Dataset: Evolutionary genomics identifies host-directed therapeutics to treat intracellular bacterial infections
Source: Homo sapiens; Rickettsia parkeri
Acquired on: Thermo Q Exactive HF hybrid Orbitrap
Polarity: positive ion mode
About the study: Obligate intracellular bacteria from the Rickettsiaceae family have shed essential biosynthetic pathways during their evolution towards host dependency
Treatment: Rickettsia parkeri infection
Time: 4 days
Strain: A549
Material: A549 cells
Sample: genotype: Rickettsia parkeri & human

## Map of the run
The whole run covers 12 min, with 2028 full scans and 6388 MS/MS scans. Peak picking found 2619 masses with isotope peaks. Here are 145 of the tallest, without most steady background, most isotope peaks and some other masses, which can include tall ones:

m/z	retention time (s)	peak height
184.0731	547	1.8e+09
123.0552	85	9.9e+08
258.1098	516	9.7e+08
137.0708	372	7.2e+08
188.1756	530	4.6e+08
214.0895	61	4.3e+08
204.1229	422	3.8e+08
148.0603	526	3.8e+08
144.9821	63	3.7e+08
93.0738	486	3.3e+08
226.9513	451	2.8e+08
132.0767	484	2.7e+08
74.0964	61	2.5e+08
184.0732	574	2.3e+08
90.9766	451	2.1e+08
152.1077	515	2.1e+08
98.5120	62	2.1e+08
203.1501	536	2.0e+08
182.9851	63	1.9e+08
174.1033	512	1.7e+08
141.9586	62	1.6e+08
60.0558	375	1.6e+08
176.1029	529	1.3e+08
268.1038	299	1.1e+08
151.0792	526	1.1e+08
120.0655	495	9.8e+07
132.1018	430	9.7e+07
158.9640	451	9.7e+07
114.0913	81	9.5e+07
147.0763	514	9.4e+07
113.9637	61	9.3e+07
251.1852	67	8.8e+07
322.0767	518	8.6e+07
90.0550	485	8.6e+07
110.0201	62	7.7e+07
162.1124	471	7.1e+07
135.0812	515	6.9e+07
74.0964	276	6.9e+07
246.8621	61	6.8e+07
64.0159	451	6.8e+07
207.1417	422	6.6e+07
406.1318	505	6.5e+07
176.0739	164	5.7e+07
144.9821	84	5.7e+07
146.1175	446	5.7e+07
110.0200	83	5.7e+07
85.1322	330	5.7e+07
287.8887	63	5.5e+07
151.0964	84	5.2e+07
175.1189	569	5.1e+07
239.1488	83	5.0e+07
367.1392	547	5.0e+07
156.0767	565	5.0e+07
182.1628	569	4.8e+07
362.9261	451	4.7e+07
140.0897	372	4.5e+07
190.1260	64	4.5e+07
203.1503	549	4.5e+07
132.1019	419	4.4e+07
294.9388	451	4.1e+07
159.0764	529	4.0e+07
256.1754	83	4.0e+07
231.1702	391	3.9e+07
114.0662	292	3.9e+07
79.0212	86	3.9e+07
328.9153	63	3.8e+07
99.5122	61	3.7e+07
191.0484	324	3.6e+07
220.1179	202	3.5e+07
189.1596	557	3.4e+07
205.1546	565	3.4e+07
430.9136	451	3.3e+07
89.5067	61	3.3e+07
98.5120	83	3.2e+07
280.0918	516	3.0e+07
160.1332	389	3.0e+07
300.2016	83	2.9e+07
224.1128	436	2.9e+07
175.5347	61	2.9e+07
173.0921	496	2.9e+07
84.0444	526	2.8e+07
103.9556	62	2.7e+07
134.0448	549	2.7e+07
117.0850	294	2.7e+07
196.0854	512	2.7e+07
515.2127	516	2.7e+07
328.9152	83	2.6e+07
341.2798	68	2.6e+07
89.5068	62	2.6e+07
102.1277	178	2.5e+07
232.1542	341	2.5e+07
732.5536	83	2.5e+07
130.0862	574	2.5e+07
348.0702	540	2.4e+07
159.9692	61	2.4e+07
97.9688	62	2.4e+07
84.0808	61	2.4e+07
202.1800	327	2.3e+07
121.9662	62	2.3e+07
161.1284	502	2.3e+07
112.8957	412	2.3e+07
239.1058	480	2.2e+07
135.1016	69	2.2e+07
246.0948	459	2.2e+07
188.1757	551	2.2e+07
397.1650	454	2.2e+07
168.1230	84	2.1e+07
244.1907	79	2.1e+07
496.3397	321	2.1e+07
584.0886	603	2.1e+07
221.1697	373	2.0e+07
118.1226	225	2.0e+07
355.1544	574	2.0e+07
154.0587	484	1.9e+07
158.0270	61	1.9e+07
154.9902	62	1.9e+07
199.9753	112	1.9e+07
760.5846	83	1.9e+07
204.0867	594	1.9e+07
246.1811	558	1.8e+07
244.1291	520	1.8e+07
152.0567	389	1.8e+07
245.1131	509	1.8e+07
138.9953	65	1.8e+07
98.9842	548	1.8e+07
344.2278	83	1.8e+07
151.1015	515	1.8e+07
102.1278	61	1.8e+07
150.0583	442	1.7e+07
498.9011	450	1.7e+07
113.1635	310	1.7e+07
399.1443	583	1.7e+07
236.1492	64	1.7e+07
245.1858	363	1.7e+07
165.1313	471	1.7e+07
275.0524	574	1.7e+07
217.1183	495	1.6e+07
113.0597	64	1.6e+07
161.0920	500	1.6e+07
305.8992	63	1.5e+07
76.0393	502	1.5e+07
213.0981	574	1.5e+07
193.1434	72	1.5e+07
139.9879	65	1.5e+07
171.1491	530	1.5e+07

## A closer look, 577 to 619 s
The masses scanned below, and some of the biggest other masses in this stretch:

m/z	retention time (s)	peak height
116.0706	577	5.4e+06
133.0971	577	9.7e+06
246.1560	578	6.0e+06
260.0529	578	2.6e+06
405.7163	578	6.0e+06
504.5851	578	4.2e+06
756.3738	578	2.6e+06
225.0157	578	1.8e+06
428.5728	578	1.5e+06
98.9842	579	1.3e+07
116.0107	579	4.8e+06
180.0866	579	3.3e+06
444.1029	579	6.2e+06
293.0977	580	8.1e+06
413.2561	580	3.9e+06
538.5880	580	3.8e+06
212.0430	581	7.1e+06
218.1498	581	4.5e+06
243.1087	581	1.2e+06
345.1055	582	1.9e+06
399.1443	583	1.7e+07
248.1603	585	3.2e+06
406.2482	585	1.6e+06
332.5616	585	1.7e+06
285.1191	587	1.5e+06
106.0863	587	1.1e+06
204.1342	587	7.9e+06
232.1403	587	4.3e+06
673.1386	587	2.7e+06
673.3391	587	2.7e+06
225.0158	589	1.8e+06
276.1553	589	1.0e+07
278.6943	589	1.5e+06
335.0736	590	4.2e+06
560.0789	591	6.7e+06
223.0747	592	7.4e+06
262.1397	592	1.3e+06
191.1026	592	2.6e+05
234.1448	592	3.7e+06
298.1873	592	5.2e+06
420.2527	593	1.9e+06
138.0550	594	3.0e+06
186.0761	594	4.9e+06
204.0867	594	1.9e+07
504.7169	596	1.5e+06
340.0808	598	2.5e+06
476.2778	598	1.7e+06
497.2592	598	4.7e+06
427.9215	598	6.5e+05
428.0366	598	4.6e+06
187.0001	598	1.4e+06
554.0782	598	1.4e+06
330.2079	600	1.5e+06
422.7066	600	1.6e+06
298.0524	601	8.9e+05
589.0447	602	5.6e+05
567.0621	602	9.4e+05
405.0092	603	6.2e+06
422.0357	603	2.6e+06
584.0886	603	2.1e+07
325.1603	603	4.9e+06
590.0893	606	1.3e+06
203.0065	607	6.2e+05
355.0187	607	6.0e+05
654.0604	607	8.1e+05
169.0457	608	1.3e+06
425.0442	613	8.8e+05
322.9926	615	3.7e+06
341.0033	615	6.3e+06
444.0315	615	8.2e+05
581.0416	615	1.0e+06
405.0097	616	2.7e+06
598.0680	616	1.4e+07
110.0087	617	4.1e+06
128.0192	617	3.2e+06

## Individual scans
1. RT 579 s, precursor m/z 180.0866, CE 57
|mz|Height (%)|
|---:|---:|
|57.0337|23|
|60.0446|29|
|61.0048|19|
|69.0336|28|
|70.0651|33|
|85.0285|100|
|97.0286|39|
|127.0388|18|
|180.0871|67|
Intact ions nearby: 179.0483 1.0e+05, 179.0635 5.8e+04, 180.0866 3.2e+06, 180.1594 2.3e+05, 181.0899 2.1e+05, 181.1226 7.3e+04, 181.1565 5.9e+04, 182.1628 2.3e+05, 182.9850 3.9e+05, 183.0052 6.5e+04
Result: Ion formula C6H14NO5+; adduct and structure open. Confidence 1.00.
Annotated peaks: 180.0871: precursor; 127.0388: C6H7O3+ (2 H2O + NH3 lost); 97.0286: C5H5O2+; 85.0285: C4H5O2+; 70.0651: C4H8N+ (C2H6O5 lost); 69.0336: C4H5O+; 60.0446: C2H6NO+ (C4H8O4 lost); 57.0337: C3H5O+ (C3H9NO4 lost)

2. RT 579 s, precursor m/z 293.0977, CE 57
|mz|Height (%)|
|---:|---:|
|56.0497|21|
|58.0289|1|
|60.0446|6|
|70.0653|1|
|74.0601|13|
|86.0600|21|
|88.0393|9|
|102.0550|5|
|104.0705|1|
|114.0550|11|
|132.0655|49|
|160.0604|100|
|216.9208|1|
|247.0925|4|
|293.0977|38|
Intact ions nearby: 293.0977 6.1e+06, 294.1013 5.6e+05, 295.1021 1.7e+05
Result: C10H16N2O8, seen as [M+H]+. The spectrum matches EDTA, O=C(O)CN(CCN(CC(=O)O)CC(=O)O)CC(=O)O (MSI level 2).
Annotated peaks: 293.0977: precursor; 247.0925: C9H15N2O6+ (CH2O2 lost); 160.0604: C6H10NO4+ (*CCN(CC(=O)O)CC(=O)O); 132.0655: C5H10NO3+ (C5H7NO5 lost); 114.0550: C5H8NO2+ (C5H9NO6 lost); 102.0550: C4H8NO2+ (C6H9NO6 lost); 88.0393: C3H6NO2+; 86.0600: C4H8NO+; 74.0601: C3H8NO+; 60.0446: C2H6NO+; 56.0497: C3H6N+

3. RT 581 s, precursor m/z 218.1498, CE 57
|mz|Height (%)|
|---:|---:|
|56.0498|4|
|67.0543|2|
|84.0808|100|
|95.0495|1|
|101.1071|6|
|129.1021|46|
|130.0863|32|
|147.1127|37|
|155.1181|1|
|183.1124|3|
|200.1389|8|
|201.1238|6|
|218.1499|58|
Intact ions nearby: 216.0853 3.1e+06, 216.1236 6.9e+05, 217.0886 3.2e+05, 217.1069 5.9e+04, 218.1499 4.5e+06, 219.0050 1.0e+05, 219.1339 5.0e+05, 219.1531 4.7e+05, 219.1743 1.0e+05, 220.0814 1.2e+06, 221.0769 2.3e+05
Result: Ion formula C9H20N3O3+; adduct and structure open. Confidence 1.00.
Annotated peaks: 218.1499: precursor; 201.1238: C9H17N2O3+ (NH3 lost); 200.1389: C9H18N3O2+ (H2O lost); 147.1127: C6H15N2O2+ (C3H5NO lost); 130.0863: C6H12NO2+ (C3H8N2O lost); 129.1021: C6H13N2O+ (C3H7NO2 lost); 101.1071: C5H13N2+ (C4H7NO3 lost); 84.0808: C5H10N+ (C4H10N2O3 lost)

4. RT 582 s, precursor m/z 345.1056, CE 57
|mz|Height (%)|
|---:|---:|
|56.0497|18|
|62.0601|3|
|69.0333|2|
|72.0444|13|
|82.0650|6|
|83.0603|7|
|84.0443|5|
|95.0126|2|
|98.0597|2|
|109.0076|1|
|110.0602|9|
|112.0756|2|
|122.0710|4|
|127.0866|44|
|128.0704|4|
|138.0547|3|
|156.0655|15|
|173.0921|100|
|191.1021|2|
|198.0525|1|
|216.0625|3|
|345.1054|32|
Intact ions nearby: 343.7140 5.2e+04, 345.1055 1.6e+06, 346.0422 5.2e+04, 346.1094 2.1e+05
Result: C10H22N2O9P+; most likely C10H21N2O9P as [M+H]+. No structure assigned. Confidence 0.93.
Annotated peaks: 345.1054: precursor; 173.0921: C7H13N2O3+ (C3H9O6P lost); 156.0655: C7H10NO3+; 127.0866: C6H11N2O+; 110.0602: C6H8NO+; 84.0443: C4H6NO+; 83.0603: C4H7N2+; 82.0650: C5H8N+; 72.0444: C3H6NO+; 56.0497: C3H6N+
Structure candidates for C10H21N2O9P [M+H]+, most likely first: NC(CCC(=O)NCCOP(=O)(O)OCC(O)CO)C(=O)O (in silico): 0.21; none of these: 0.79

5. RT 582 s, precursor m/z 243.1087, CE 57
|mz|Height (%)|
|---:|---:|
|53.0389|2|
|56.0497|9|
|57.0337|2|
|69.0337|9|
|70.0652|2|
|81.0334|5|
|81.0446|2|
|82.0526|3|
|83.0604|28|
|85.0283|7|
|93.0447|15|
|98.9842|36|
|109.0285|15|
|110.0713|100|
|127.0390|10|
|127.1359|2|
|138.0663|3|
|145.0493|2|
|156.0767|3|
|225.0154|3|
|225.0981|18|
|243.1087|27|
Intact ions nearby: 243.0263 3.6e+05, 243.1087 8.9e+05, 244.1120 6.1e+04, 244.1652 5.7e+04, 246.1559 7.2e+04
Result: Ion formula C9H15N4O4+; adduct and structure open. Confidence 1.00. Class: Carboxylic acids and derivatives.
Annotated peaks: 243.1087: precursor; 225.0981: C9H13N4O3+ (H2O lost); 127.0390: C6H7O3+ (C3H8N4O lost); 110.0713: C5H8N3+ (C4H7NO4 lost); 109.0285: C6H5O2+ (C3H10N4O2 lost); 93.0447: C5H5N2+ (C4H10N2O4 lost); 85.0283: C4H5O2+ (C5H10N4O2 lost); 83.0604: C4H7N2+ (C5H8N2O4 lost); 81.0334: C5H5O+ (C4H10N4O3 lost); 69.0337: C4H5O+ (C5H10N4O3 lost); 56.0497: C3H6N+ (C6H9N3O4 lost)

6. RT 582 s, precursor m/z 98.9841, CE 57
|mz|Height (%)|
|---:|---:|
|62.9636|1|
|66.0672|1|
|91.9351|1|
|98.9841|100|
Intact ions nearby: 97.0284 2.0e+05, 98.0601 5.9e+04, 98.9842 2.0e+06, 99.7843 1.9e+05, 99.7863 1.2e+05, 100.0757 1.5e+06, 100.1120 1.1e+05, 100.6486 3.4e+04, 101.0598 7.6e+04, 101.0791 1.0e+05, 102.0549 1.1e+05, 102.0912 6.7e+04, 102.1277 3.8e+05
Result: Best ion formula, uncertain: H4O4P+. Possibly formed in the source.

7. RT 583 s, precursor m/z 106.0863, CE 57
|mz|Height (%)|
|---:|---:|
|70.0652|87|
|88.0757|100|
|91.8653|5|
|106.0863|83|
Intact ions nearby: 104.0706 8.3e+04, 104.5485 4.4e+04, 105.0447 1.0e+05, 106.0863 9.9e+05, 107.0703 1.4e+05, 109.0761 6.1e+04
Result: C4H12NO2+; most likely C4H11NO2 as [M+H]+. No structure assigned. Confidence 0.96.
Annotated peaks: 106.0863: precursor; 88.0757: C4H10NO+ (H2O lost); 70.0652: C4H8N+ (2 H2O lost)
Structure candidates for C4H11NO2 [M+H]+, most likely first: Diethanolamine, OCCNCCO: 0.32; 1-[hydroxy(methyl)amino]propan-2-ol, CC(O)CN(C)O: 0.09; 1-aminobutane-1,3-diol, CC(O)CC(N)O: 0.07; none of these: 0.52

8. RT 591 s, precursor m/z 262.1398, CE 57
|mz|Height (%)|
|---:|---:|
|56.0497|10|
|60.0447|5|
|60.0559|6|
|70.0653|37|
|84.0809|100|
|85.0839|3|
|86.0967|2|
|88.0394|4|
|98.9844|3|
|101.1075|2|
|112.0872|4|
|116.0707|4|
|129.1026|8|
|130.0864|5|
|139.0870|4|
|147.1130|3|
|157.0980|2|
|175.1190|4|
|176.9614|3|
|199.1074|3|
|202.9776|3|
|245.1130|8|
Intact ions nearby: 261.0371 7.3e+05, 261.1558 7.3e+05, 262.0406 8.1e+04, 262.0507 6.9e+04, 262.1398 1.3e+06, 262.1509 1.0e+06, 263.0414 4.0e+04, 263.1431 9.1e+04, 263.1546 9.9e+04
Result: [M+H]+ of C10H19N3O5; a weak lead is Alpha-Aspartyl-lysine, NCCCCC(NC(=O)C(N)CC(=O)O)C(=O)O or something close to it. Confidence 0.67.
Annotated peaks: 245.1130: C10H17N2O5+ (NH3 lost); 130.0864: C6H12NO2+ (C4H8N2O3 lost); 129.1026: C6H13N2O+ (C4H7NO4 lost); 84.0809: C5H10N+ (C5H10N2O5 lost); 70.0653: C4H8N+ (C6H12N2O5 lost); 60.0447: C2H6NO+; 56.0497: C3H6N+

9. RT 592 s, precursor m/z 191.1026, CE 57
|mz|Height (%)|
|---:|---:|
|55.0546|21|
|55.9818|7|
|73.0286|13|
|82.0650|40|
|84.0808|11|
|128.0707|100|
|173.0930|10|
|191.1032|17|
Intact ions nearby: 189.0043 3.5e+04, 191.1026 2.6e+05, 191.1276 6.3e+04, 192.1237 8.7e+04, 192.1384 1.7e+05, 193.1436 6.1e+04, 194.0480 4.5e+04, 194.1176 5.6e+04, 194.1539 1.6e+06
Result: [M+H]+ of C7H14N2O4; best candidate, uncertain: 2,6-diaminopimelic acid, NC(CCCC(N)C(=O)O)C(=O)O. Confidence 0.58.
Annotated peaks: 191.1032: precursor; 173.0930: C7H13N2O3+ (H2O lost); 128.0707: C6H10NO2+ (CH5NO2 lost); 84.0808: C5H10N+ (C2H5NO4 lost); 82.0650: C5H8N+ (C2H7NO4 lost); 73.0286: C3H5O2+ (C4H10N2O2 lost); 55.0546: C4H7+ (C3H8N2O4 lost)
Structure candidates for C7H14N2O4 [M+H]+, most likely first: 2,6-diaminopimelic acid, NC(CCCC(N)C(=O)O)C(=O)O: 0.58; none of these: 0.42

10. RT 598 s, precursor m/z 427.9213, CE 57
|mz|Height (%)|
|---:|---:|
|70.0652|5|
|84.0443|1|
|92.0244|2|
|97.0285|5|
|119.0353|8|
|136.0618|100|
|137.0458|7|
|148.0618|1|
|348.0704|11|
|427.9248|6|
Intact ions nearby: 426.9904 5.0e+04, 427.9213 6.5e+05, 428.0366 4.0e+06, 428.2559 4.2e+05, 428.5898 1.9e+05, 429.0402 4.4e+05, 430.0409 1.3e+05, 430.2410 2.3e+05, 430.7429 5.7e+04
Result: Low-mass fragments fit 137.0458 C5H5N4O+, 136.0618 C5H6N5+, 119.0353 C5H3N4+, 97.0285 C5H5O2+. Often a marker: 136.0618 (protonated adenine); isomers are possible. No formula scored well. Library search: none. The spectrum may be mixed.

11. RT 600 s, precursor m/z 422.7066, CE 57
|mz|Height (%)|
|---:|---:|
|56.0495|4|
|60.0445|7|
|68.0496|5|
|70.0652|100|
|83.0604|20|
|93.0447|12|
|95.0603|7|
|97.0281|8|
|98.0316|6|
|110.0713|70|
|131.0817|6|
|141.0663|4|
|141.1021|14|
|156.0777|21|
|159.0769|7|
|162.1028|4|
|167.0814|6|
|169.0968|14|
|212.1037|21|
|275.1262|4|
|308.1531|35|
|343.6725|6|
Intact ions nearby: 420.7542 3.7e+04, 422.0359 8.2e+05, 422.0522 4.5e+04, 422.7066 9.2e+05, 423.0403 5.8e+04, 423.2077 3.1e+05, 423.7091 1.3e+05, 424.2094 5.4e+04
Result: Low-mass fragments fit 169.0968 C8H13N2O2+, 167.0814 C8H11N2O2+, 159.0769 C6H11N2O3+, 141.1021 C7H13N2O+, 131.0817 C5H11N2O2+, 110.0713 C5H8N3+, 97.0281 C5H5O2+, 95.0603 C5H7N2+, 93.0447 C5H5N2+, 83.0604 C4H7N2+, 70.0652 C4H8N+, 68.0496 C4H6N+, 60.0445 C2H6NO+. Often a marker: 110.0713 (histidine immonium), 70.0652 (proline immonium); isomers are possible. No formula scored well. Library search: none.

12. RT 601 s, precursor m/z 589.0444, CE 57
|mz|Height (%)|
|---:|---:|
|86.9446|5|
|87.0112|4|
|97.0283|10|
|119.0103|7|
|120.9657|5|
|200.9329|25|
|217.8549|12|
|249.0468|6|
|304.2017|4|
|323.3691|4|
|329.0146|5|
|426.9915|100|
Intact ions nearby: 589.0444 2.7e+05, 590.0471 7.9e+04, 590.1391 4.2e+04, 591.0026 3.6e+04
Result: [M+Na]+ of C15H24N2O17P2; a weak lead is Uridine diphosphate glucose, O=c1nc(O)ccn1C1OC(COP(=O)(O)OP(=O)(O)OC2OC(CO)C(O)C(O)C2O)C(O)C1O or something close to it. Confidence 0.55.
Annotated peaks: 426.9915: C9H14N2NaO12P2+ (C6H10O5 lost); 119.0103: C5H4NaO2+; 97.0283: C5H5O2+

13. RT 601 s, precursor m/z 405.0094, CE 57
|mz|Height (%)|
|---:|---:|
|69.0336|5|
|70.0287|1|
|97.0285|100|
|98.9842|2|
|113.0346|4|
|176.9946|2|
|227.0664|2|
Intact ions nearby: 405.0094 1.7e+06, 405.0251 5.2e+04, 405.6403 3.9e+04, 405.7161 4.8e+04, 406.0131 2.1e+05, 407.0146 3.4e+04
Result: C9H14N2O12P2, seen as [M+H]+. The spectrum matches Uridine 5'-diphosphate, OP(=O)(O)OP(=O)(O)OCC1OC(n2ccc(=O)[nH]c2=O)C(O)C1O (MSI level 2).
Annotated peaks: 176.9946: C5H6O5P+; 113.0346: C4H5N2O2+ (*n1ccc(=O)[nH]c1=O); 98.9842: H4O4P+; 97.0285: C5H5O2+; 69.0336: C4H5O+

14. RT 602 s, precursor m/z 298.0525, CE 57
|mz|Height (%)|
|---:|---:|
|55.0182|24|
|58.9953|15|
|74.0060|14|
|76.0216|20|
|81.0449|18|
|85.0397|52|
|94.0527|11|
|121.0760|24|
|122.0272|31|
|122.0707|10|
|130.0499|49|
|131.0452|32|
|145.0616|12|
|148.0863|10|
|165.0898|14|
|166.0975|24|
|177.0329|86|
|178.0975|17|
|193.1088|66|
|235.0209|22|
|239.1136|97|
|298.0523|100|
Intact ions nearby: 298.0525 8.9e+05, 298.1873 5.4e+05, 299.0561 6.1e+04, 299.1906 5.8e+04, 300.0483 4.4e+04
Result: Ion formula C8H16N3O5S2+; adduct and structure open. Confidence 0.94.
Annotated peaks: 298.0523: precursor; 235.0209: C7H11N2O3S2+ (CH5NO2 lost); 177.0329: C5H9N2O3S+ (C3H7NO2S lost); 148.0863: C8H10N3+; 145.0616: C5H9N2O3+ (C3H7NO2S2 lost); 131.0452: C4H7N2O3+ (C4H9NO2S2 lost); 130.0499: C5H8NO3+ (C3H8N2O2S2 lost); 122.0707: C6H8N3+; 122.0272: C3H8NO2S+ (C5H8N2O3S lost); 121.0760: C7H9N2+; 94.0527: C5H6N2+•; 85.0397: C3H5N2O+; 81.0449: C4H5N2+; 76.0216: C2H6NS+; 74.0060: C2H4NS+; 58.9953: C2H3S+; 55.0182: C3H3O+

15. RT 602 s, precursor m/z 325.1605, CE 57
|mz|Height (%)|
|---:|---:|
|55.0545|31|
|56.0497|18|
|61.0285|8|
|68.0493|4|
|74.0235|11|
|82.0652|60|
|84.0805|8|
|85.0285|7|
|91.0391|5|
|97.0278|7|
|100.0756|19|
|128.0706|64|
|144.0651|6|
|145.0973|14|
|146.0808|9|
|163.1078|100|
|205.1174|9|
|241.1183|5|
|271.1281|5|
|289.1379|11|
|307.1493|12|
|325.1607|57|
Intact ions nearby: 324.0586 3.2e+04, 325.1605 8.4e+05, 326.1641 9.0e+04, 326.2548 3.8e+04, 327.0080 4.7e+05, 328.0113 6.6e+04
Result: C12H25N2O8+; most likely C12H24N2O8 as [M+H]+. No structure assigned. Confidence 0.97.
Annotated peaks: 325.1607: precursor; 307.1493: C12H23N2O7+ (H2O lost); 271.1281: C12H19N2O5+ (3 H2O lost); 241.1183: C11H17N2O4+; 205.1174: C8H17N2O4+ (C4H8O4 lost); 163.1078: C6H15N2O3+ (C6H10O5 lost); 146.0808: C6H12NO3+ (C6H13NO5 lost); 145.0973: C6H13N2O2+ (C6H12O6 lost); 144.0651: C6H10NO3+ (C6H15NO5 lost); 128.0706: C6H10NO2+ (C6H15NO6 lost); 100.0756: C5H10NO+; 97.0278: C5H5O2+; 91.0391: C3H7O3+; 85.0285: C4H5O2+; 84.0805: C5H10N+; 82.0652: C5H8N+; 74.0235: C2H4NO2+; 61.0285: C2H5O2+; 56.0497: C3H6N+; 55.0545: C4H7+
Structure candidates for C12H24N2O8 [M+H]+, most likely first: 5-(beta-galactosyloxy)-lysine, NCC(CCC(N)C(=O)O)OC1OC(CO)C(O)C(O)C1O: 0.45; none of these: 0.55

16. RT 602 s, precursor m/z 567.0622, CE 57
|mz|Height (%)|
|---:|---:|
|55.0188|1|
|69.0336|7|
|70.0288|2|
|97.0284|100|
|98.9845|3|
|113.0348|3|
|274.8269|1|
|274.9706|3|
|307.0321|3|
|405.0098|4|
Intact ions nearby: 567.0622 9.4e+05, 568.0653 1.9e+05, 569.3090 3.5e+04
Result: Appears at about the same time as scan 12, and together they fit one molecule, C15H24N2O17P2, as [M+Na]+ there and [M+H]+ here. That would make the ion C15H25N2O17P2+.
Annotated peaks: 405.0098: C9H15N2O12P2+ (C6H10O5 lost); 97.0284: C5H5O2+; 69.0336: C4H5O+
Structure candidates for C15H24N2O17P2 [M+H]+, most likely first: Uridine diphosphate glucose, O=c1nc(O)ccn1C1OC(COP(=O)(O)OP(=O)(O)OC2OC(CO)C(O)C(O)C2O)C(O)C1O: 0.18; O=c1ccn(C2OC(COP(=O)(O)OP(=O)(O)OC3OC(C(O)CO)C(O)C3O)C(O)C2O)c(=O)[nH]1: 0.07; O=CC(O)C(O)C(O)C(CO)OP(=O)(OCC1OC(n2ccc(=O)[nH]c2=O)C(O)C1O)OP(=O)(O)O: 0.07; O=c1ccn(C2OC(COP(=O)(O)OP(=O)(O)OC3C(O)C(O)C(O)C(O)C3O)C(O)C2O)c(=O)[nH]1: 0.05; O=c1ccn(C2OC(COP(=O)(OP(=O)(O)O)C3(CO)OC(O)C(O)C(O)C3O)C(O)C2O)c(=O)[nH]1: 0.04; none of these: 0.59

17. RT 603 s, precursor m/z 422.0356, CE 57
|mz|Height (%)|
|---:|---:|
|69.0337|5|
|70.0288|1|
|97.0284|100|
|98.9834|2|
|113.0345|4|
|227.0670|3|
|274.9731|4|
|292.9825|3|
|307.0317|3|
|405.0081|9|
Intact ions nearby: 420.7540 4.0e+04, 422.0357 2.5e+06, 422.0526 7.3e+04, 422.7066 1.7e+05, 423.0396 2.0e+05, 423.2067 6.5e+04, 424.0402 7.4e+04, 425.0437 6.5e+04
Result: Appears at about the same time as scan 13, and together they fit one molecule, C9H14N2O12P2, as [M+H]+ there and [M+NH4]+ here. [M+NH4]+, C9H14N2O12P2, O=c1ccn(C2OC(COP(=O)(O)OP(=O)(O)O)C(O)C2O)c(=O)[nH]1, Uridine 5'-diphosphate [level 2].
Annotated peaks: 97.0284: C5H5O2+

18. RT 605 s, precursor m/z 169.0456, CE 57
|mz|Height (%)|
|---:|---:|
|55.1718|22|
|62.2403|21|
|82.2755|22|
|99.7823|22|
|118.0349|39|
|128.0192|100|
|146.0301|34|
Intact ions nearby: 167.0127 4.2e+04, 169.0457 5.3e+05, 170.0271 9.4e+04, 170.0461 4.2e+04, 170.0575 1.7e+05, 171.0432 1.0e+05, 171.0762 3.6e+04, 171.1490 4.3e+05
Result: Probably not a sample metabolite as such: magnesium adduct ion, MgC5H9N2O3+. Confidence 0.65.

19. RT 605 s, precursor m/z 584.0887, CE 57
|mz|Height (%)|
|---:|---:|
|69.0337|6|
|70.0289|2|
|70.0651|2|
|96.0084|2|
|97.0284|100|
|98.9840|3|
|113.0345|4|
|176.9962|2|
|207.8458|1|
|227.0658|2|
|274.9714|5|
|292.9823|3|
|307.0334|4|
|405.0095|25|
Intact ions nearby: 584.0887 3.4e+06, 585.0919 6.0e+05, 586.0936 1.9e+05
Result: Elutes with scan 12, and the two masses fit one molecule, C15H24N2O17P2, as [M+Na]+ there and [M+NH4]+ here. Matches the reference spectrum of Uridine diphosphate glucose. Formula C15H24N2O17P2, ion [M+NH4]+, structure C1(O)C(OP(=O)(O)OP(=O)(O)OCC2OC(n3ccc(=O)[nH]c3=O)C(O)C2O)OC(CO)C(O)C1O. Regioisomers cannot be ruled out by MS2.
Annotated peaks: 405.0095: C9H15N2O12P2+ (C6H13NO5 lost); 292.9823: C5H11O10P2+; 274.9714: C5H9O9P2+; 227.0658: C9H11N2O5+; 113.0345: C4H5N2O2+; 97.0284: C5H5O2+

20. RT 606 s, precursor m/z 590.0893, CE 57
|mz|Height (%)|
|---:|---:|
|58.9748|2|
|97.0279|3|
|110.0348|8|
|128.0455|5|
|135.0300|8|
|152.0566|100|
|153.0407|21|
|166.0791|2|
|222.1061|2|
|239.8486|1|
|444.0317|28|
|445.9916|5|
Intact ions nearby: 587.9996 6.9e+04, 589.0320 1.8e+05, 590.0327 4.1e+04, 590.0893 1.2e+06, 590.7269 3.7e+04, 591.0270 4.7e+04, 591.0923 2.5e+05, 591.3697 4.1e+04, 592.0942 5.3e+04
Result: [M+H]+ of C16H25N5O15P2; a weak lead is GDP-L-fucose, CC1OC(OP(=O)(O)OP(=O)(O)OCC2OC(n3cnc4c(=O)[nH]c(N)nc43)C(O)C2O)C(O)C(O)C1O or something close to it. Confidence 0.64.
Annotated peaks: 444.0317: C10H16N5O11P2+ (C6H10O4 lost); 153.0407: C5H5N4O2+; 152.0566: C5H6N5O+; 135.0300: C5H3N4O+; 128.0455: C4H6N3O2+; 110.0348: C4H4N3O+

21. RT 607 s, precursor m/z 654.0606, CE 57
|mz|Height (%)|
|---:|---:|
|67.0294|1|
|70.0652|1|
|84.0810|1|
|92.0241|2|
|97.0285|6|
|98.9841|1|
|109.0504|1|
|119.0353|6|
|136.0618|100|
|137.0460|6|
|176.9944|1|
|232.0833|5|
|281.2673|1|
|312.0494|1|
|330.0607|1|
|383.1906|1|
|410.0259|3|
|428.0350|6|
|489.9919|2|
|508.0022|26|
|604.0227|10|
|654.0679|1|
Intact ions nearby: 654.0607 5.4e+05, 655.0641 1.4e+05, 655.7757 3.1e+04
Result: C16H27N5O17P3+; most likely C16H26N5O17P3 as [M+H]+. No structure assigned. Confidence 0.92.
Annotated peaks: 654.0679: precursor; 604.0227: C15H21N5O15P3+; 232.0833: C10H10N5O2+; 137.0460: C5H5N4O+; 136.0618: C5H6N5+; 119.0353: C5H3N4+; 97.0285: C5H5O2+
Structure candidates for C16H26N5O17P3 [M+H]+, most likely first: COC1OC(COP(=O)(O)OP(=O)(O)OCC2OC(n3cnc4c(N)ncnc43)C(OP(=O)(O)O)C2O)C(O)C1O (in silico): 0.09; CC1OC(OP(=O)(O)OP(=O)(O)OCC2OC(n3cnc4c(N)ncnc43)C(O)C2OP(=O)(O)O)C(O)C(O)C1O (in silico): 0.05; CC1OC(OP(=O)(O)OP(=O)(O)OCC2OC(n3cnc4c(N)ncnc43)C(OP(=O)(O)O)C2O)C(O)C(O)C1O (in silico): 0.05; none of these: 0.81

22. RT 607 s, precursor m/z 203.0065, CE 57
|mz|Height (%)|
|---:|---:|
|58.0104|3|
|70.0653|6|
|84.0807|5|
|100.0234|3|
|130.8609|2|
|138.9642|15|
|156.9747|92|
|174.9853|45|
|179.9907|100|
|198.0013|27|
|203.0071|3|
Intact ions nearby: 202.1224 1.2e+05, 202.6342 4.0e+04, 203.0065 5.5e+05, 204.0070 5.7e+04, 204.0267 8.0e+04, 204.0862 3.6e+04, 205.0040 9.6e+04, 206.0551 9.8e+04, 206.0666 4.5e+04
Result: No formula scored well. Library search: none.

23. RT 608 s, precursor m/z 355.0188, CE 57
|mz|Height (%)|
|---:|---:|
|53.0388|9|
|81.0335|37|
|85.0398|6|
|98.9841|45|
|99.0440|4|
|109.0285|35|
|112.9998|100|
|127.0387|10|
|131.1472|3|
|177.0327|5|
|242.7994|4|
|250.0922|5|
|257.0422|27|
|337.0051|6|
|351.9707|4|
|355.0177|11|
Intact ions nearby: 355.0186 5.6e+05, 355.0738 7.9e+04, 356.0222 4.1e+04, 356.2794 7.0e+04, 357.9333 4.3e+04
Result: C7H17O12P2+; most likely C7H16O12P2 as [M+H]+. No structure assigned. Confidence 0.98.
Annotated peaks: 355.0177: precursor; 257.0422: C7H14O8P+ (H3PO4 lost); 127.0387: C6H7O3+; 112.9998: CH6O4P+; 109.0285: C6H5O2+; 99.0440: C5H7O2+; 98.9841: H4O4P+; 81.0335: C5H5O+; 53.0388: C4H5+
Structure candidates for C7H16O12P2 [M+H]+, most likely first: COP(=O)(O)OC1C(O)C(O)C(O)C(O)C1OP(=O)(O)O (in silico): 0.11; COP(=O)(O)OC1C(O)C(O)C(OP(=O)(O)O)C(O)C1O (in silico): 0.05; COP(=O)(O)OC1C(O)C(O)C(O)C(OP(=O)(O)O)C1O (in silico): 0.05; none of these: 0.79

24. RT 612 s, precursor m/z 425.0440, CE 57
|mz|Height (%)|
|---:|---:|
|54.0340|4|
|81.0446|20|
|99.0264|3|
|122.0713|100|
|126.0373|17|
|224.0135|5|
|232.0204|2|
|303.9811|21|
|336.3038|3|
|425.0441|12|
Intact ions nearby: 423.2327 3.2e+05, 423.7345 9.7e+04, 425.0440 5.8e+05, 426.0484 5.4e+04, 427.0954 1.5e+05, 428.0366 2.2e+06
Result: Ion formula C12H19N4O7P2S+; adduct and structure open. Confidence 1.00.
Annotated peaks: 425.0441: precursor; 303.9811: C6H12NO7P2S+ (C6H7N3 lost); 126.0373: C6H8NS+; 122.0713: C6H8N3+; 81.0446: C4H5N2+

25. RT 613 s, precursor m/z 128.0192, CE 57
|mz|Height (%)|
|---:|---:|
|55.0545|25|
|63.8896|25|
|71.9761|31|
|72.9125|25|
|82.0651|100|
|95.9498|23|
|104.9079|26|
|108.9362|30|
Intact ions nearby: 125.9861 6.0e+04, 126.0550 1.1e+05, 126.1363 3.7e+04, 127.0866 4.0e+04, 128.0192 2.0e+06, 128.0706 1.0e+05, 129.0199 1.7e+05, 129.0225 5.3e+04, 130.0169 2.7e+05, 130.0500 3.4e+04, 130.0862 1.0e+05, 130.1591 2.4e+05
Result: Reads as inorganic or metal-containing ion. Confidence 0.65.

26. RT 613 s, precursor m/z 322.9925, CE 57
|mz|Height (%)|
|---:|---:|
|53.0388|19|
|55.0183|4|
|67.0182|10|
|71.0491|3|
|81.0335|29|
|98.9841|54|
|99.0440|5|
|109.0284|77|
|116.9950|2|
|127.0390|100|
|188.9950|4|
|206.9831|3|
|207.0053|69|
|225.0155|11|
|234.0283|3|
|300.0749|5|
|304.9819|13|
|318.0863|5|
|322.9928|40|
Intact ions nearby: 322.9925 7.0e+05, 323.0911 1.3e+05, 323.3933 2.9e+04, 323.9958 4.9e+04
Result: Ion formula C6H13O11P2+; adduct and structure open. Confidence 1.00.
Annotated peaks: 322.9928: precursor; 304.9819: C6H11O10P2+ (H2O lost); 225.0155: C6H10O7P+ (H3PO4 lost); 127.0390: C6H7O3+; 109.0284: C6H5O2+; 99.0440: C5H7O2+; 98.9841: H4O4P+; 81.0335: C5H5O+; 67.0182: C4H3O+; 53.0388: C4H5+

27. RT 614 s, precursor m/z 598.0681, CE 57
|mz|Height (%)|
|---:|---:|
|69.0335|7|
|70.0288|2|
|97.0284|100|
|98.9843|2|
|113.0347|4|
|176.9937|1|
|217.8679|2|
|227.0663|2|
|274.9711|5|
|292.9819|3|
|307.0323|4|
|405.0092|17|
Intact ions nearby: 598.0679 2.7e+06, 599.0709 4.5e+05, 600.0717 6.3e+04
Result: Ion formula C15H26N3O18P2+; adduct and structure open. Confidence 0.98.
Annotated peaks: 405.0092: C9H15N2O12P2+ (C6H11NO6 lost); 274.9711: C5H9O9P2+; 113.0347: C4H5N2O2+; 97.0284: C5H5O2+; 69.0335: C4H5O+

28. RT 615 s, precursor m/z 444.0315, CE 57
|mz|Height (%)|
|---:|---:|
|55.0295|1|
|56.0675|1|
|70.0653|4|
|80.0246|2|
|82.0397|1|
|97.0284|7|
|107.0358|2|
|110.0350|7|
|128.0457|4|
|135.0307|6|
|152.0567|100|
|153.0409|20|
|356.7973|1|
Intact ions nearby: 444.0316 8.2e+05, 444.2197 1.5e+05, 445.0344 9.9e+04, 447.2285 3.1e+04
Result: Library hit: Guanosine diphosphate; C10H15N5O11P2; [M+H]+; OP(=O)(O)OP(=O)(O)OCC1OC(n2cnc3c(=O)nc(N)[nH]c32)C(O)C1O.
Annotated peaks: 153.0409: C5H5N4O2+; 152.0567: C5H6N5O+ protonated guanine; 135.0307: C5H3N4O+; 128.0457: C4H6N3O2+; 110.0350: C4H4N3O+; 97.0284: C5H5O2+

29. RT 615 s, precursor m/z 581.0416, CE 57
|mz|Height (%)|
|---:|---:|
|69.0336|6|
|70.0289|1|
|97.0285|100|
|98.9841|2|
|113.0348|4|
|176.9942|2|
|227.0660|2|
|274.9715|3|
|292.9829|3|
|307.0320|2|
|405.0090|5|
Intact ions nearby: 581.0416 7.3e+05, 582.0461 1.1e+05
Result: [M+H]+ of C15H22N2O18P2; probably Uridine 5'-diphosphoglucuronic acid, O=C(O)C1OC(OP(=O)(O)OP(=O)(O)OCC2OC(n3ccc(=O)[nH]c3=O)C(O)C2O)C(O)C(O)C1O or a near isomer. Confidence 0.77. Class: Pyrimidine nucleotides.
Annotated peaks: 405.0090: C9H15N2O12P2+ (C6H8O6 lost); 97.0285: C5H5O2+; 69.0336: C4H5O+

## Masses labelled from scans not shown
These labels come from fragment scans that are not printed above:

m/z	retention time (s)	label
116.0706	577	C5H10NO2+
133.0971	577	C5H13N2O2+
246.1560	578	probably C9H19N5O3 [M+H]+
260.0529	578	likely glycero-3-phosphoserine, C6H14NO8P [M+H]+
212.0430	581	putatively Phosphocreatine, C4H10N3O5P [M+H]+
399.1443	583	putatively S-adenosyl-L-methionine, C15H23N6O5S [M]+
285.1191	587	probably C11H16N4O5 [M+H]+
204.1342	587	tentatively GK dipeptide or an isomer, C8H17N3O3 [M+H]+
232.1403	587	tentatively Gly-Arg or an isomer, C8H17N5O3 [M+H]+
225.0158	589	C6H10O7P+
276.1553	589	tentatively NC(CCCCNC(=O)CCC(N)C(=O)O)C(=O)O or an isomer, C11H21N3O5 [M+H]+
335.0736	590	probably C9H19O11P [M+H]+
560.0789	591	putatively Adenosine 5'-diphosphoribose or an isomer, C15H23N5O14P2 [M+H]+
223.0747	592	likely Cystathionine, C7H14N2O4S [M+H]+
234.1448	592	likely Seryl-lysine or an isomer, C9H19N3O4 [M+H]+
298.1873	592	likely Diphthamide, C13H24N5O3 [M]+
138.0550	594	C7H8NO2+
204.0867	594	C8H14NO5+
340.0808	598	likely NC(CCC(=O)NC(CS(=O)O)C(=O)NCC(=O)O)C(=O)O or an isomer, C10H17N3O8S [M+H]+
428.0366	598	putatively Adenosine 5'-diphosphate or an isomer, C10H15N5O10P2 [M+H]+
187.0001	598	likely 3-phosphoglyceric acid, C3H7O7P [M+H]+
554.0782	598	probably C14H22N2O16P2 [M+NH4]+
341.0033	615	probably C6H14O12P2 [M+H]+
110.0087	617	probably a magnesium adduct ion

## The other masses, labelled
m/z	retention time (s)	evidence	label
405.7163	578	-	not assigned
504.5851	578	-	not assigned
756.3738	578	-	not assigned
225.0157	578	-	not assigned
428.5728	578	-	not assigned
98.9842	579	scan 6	tentatively H4O4P+
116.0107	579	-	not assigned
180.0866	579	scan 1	C6H14NO5+
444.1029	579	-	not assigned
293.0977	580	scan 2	putatively EDTA, C10H16N2O8 [M+H]+, usually a lab contaminant
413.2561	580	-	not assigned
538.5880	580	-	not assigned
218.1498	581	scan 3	C9H20N3O3+
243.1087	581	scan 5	C9H15N4O4+
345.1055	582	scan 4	probably C10H21N2O9P [M+H]+
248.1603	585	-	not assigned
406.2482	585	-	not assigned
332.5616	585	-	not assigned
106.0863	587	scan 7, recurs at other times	probably C4H11NO2 [M+H]+ (perhaps background, or a peak's tail)
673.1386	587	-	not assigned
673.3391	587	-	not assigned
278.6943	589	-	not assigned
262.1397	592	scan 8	tentatively Alpha-Aspartyl-lysine or an isomer, C10H19N3O5 [M+H]+
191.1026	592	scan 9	tentatively 2,6-diaminopimelic acid, C7H14N2O4 [M+H]+
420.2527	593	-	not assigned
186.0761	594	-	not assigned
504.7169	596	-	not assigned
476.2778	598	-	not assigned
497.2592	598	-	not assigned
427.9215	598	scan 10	not assigned
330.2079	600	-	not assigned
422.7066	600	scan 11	not assigned
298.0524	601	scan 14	C8H16N3O5S2+
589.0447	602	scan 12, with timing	probably [M+Na]+ of the molecule that gives 584.0886 (putatively Uridine diphosphate glucose or an isomer)
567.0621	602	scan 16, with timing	probably [M+H]+ of the molecule that gives 584.0886 (putatively Uridine diphosphate glucose or an isomer)
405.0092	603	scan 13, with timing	putatively Uridine 5'-diphosphate, C9H14N2O12P2 [M+H]+, though it may just be an in-source fragment of the molecule that gives 584.0886 (putatively Uridine diphosphate glucose or an isomer)
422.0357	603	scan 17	putatively Uridine 5'-diphosphate, C9H14N2O12P2 [M+NH4]+
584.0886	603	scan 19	putatively Uridine diphosphate glucose or an isomer, C15H24N2O17P2 [M+NH4]+
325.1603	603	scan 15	probably C12H24N2O8 [M+H]+
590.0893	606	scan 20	tentatively GDP-L-fucose or an isomer, C16H25N5O15P2 [M+H]+
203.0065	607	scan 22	not assigned
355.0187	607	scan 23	probably C7H16O12P2 [M+H]+
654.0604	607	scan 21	probably C16H26N5O17P3 [M+H]+
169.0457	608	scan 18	probably a magnesium adduct ion
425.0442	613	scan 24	C12H19N4O7P2S+
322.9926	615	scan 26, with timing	probably [M+H-H2O]+ of the molecule that gives 341.0033 (C6H14O12P2)
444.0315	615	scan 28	putatively Guanosine diphosphate, C10H15N5O11P2 [M+H]+
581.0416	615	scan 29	likely Uridine 5'-diphosphoglucuronic acid or an isomer, C15H22N2O18P2 [M+H]+
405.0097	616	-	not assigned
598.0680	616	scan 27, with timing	probably [M+NH4]+ of the molecule that gives 581.0416 (likely Uridine 5'-diphosphoglucuronic acid or an isomer)
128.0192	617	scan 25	probably an inorganic or metal-containing ion

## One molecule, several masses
- At 603 s, 3 masses probably come from one molecule, putatively Uridine diphosphate glucose or an isomer (C15H24N2O17P2): 584.0886 [M+NH4]+, 567.0621 [M+H]+ and 589.0447 [M+Na]+.
- At 615 s, 2 masses probably come from one molecule, C6H14O12P2: 341.0033 [M+H]+ and 322.9926 [M+H-H2O]+.
- At 615 s, 2 masses probably come from one molecule, likely Uridine 5'-diphosphoglucuronic acid or an isomer (C15H22N2O18P2): 581.0416 [M+H]+ and 598.0680 [M+NH4]+.